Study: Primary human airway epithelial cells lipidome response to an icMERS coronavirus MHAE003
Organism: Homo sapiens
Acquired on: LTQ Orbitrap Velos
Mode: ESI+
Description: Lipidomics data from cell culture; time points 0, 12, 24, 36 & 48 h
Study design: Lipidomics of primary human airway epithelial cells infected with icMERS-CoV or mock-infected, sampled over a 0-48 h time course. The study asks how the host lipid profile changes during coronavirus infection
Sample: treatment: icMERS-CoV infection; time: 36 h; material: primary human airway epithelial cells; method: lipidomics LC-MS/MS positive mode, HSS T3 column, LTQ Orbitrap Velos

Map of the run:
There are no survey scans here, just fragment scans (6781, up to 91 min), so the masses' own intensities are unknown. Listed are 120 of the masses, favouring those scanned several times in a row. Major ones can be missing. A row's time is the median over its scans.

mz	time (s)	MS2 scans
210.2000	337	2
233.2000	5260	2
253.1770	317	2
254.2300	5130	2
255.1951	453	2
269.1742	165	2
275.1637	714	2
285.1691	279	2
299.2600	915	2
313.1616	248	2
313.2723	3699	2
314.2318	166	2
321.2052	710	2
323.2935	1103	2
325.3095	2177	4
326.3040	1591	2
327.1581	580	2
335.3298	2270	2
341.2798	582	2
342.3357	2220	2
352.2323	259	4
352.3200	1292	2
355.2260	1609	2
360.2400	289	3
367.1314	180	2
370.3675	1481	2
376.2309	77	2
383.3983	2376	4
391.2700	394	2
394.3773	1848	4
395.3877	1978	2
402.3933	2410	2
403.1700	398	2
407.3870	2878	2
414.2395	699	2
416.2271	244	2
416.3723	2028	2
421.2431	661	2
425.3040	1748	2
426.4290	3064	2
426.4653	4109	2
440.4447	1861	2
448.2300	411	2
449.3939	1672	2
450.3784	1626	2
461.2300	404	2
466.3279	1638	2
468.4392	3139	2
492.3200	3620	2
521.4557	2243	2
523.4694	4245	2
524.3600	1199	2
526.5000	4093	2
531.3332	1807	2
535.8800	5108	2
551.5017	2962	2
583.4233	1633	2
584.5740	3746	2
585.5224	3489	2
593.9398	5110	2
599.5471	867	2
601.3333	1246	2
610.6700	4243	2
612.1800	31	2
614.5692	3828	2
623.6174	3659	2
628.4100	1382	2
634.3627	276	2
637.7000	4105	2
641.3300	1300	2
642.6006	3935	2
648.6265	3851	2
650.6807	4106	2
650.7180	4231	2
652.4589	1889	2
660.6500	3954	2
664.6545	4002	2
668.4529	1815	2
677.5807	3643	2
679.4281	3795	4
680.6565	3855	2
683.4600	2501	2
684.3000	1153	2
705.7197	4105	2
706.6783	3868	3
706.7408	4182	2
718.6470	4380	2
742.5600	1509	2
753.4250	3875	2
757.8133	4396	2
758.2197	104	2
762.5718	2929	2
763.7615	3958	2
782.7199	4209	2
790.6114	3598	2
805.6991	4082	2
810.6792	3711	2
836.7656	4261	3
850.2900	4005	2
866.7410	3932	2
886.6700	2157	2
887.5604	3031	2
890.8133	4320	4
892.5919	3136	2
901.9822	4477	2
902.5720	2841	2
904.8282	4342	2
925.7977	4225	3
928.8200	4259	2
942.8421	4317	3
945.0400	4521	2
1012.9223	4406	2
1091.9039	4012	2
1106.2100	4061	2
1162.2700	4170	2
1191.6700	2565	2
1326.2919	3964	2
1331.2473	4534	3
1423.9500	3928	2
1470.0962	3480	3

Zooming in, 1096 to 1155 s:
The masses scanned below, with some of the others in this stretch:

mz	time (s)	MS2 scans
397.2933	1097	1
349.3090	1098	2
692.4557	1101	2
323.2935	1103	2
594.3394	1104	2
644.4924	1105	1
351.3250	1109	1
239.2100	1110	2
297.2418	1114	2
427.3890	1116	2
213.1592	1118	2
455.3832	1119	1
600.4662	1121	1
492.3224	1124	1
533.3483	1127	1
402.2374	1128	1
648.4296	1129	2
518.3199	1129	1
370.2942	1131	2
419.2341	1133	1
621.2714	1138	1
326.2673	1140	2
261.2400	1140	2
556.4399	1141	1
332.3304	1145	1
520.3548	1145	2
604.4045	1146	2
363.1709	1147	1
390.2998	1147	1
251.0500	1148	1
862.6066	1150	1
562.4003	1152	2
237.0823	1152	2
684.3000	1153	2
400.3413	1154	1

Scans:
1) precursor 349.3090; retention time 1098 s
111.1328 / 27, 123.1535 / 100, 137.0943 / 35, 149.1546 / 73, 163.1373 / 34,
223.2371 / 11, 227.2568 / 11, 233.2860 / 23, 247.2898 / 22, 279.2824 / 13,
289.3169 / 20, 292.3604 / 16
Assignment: Ion formula C23H41O2+; adduct and structure open. A better scan would help confirm this. Some main peaks are unassigned, so the spectrum may be mixed.

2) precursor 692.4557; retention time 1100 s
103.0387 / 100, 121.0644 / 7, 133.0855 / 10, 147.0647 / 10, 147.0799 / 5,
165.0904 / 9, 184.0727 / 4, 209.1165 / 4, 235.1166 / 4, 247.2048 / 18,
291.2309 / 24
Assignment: Tentative composition C35H66NO12+. This spectrum alone may not be enough to confirm it.
Peaks: 291.2309 = C19H31O2+; 247.2048 = C17H27O+; 235.1166 = C10H19O6+; 165.0904 = C10H13O2+; 147.0799 = C10H11O+; 147.0647 = C6H11O4+; 133.0855 = C6H13O3+; 121.0644 = C8H9O+; 103.0387 = C4H7O3+
Candidates for C35H62O12 [M+NH4]+, with the chance of each: CCCCCCCCCc1ccc(OCCOCCOCCOCCOCCOCCOCCOCCOCCOCC(=O)O)cc1, p=21%; CCC(C)CCC(CC)c1ccc(OCCOCCOCCOCCOCCOCCOCCOCCOCCOCC(=O)O)cc1, p=3%; not listed, p=76%

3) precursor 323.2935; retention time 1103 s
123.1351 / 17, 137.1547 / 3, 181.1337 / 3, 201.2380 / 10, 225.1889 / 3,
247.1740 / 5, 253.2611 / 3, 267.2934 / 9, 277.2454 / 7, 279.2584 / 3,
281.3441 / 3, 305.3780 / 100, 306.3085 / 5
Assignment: Ion formula C21H39O2+; adduct and structure open. A better scan would help confirm this. Some main peaks are unassigned, so the spectrum may be mixed.

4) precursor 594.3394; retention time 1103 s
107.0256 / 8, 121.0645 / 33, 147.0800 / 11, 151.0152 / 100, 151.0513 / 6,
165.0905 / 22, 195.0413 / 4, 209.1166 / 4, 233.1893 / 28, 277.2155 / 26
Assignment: Ranked ion formulas (unconfirmed): C28H53NO10P+ 0.31. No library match.

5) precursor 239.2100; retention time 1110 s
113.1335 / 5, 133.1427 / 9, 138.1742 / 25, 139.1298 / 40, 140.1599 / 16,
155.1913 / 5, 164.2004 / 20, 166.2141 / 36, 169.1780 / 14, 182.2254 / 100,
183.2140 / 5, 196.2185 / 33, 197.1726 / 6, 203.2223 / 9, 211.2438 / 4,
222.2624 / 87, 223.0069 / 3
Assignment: Ion formula C14H27N2O+; adduct and structure open. A better scan would help confirm this. Some main peaks are unassigned, so the spectrum may be mixed.

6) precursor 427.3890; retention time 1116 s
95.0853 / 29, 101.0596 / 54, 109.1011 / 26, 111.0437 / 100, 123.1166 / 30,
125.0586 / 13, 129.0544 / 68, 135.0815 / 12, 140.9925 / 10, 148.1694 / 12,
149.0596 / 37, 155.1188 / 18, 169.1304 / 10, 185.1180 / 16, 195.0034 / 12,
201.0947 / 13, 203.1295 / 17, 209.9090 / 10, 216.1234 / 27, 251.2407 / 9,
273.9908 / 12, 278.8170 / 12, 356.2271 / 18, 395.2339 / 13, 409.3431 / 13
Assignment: Tentative composition C25H51N2O3+. A better scan would help confirm this.
Peaks: 185.1180 = C10H17O3+; 149.0596 = C9H9O2+; 129.0544 = C6H9O3+; 125.0586 = C7H9O2+; 123.1166 = C9H15+; 111.0437 = C6H7O2+; 109.1011 = C8H13+; 101.0596 = C5H9O2+; 95.0853 = C7H11+

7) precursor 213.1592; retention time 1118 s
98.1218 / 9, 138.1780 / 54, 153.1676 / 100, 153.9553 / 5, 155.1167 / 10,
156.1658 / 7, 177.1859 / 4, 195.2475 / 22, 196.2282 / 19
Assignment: Ion formula C11H21N2O2+; adduct and structure open. A better scan would help confirm this. Some main peaks are unassigned, so the spectrum may be mixed.

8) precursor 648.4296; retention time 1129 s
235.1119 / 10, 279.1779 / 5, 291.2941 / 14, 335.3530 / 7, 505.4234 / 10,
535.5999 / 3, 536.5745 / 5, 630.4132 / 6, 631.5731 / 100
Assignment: Ion formula C33H62NO11+; adduct and structure open. A better scan would help confirm this. Some main peaks are unassigned, so the spectrum may be mixed.

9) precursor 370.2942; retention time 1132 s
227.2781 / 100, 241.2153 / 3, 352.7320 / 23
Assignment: Ion formula C21H40NO4+; adduct and structure open. A better scan would help confirm this. Some main peaks are unassigned, so the spectrum may be mixed.

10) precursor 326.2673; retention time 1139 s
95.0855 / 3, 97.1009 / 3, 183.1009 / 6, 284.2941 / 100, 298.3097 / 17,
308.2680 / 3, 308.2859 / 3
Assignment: Tentative composition C19H36NO3+. A better scan would help confirm this.

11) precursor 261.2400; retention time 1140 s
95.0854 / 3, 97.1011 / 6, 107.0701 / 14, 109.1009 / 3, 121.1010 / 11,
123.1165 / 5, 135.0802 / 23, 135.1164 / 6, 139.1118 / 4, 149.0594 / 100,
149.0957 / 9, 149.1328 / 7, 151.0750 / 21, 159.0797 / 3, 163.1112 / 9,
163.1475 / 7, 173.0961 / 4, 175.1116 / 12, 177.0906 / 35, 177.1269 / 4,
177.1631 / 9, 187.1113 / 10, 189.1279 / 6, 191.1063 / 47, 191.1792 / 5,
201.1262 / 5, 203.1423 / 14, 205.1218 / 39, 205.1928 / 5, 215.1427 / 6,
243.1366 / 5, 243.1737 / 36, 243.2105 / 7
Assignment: No confident formula. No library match.

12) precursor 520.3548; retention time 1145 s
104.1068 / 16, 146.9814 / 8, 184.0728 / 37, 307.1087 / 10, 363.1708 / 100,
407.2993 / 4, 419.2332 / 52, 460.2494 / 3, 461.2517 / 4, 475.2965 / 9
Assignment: Tentative composition C30H51NO4P+.
Peaks: 475.2965 = C28H44O4P+ loss of C2H7N; 419.2332 = C24H36O4P+; 363.1708 = C20H28O4P+; 307.1087 = C16H20O4P+; 184.0728 = C5H15NO4P+

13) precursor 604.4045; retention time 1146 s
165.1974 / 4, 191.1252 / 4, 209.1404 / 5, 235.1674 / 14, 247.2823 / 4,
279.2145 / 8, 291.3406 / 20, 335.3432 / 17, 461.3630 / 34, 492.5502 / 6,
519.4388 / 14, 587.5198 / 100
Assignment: Tentative composition C31H58NO10+. A better scan would help confirm this. Some main peaks are unassigned, so the spectrum may be mixed.

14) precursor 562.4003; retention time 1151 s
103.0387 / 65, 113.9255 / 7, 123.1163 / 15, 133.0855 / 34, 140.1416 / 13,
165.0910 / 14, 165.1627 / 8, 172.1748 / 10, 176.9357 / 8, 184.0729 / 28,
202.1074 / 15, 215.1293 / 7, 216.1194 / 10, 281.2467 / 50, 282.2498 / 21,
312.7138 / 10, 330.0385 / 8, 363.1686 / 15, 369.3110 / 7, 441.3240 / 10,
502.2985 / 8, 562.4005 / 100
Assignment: Fragments with one fitting formula: 165.1627 C12H21+, 123.1163 C9H15+, 103.0387 C4H7O3+. No confident formula. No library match.

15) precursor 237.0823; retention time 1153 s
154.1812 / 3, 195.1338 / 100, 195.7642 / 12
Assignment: Likely inorganic or metal-containing ion. A better scan would help confirm this.

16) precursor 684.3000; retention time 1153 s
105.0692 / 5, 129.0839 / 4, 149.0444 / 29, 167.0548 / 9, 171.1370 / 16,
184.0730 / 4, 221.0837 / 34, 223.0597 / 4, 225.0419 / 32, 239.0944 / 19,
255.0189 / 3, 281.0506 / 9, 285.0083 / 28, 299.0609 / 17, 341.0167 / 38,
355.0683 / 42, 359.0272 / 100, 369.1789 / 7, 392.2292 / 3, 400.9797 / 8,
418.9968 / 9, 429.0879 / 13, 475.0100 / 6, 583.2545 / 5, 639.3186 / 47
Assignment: Likely siloxane background ion.

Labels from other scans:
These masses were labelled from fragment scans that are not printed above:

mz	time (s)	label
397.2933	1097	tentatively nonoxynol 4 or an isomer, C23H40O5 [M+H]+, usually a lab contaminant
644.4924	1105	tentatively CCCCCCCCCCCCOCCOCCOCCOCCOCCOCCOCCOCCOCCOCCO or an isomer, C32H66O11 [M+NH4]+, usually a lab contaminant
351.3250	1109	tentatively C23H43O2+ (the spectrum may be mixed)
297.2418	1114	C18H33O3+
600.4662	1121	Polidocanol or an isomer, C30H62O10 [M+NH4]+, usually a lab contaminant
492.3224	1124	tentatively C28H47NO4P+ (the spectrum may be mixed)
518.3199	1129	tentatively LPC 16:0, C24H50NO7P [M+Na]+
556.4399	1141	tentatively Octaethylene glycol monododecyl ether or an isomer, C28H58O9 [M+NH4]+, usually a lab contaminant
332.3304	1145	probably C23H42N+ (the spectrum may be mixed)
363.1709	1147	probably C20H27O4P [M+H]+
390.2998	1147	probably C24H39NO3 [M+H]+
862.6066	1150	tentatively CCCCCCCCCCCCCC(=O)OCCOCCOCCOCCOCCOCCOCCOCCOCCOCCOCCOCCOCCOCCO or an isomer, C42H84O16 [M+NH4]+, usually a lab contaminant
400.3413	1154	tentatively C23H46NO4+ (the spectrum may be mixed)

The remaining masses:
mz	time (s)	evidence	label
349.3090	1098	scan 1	probably C23H41O2+ (the spectrum may be mixed)
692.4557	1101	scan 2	tentatively C35H66NO12+
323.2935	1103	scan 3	probably C21H39O2+ (the spectrum may be mixed)
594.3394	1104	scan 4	unassigned
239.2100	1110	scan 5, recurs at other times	probably C14H27N2O+ (the spectrum may be mixed) (perhaps background, or a peak's tail)
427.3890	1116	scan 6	tentatively C25H51N2O3+
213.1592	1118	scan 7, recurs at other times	probably C11H21N2O2+ (the spectrum may be mixed) (perhaps background, or a peak's tail)
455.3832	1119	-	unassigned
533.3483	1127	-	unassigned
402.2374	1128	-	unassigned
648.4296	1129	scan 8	probably C33H62NO11+ (the spectrum may be mixed)
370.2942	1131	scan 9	probably C21H40NO4+ (the spectrum may be mixed)
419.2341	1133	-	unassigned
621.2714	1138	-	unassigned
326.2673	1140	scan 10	tentatively C19H36NO3+
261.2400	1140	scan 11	unassigned
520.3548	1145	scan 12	tentatively C30H51NO4P+
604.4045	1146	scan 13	tentatively C31H58NO10+ (the spectrum may be mixed)
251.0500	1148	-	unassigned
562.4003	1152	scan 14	unassigned
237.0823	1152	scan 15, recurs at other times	probably an inorganic or metal-containing ion (perhaps background, or a peak's tail)
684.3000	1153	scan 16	probably a siloxane background ion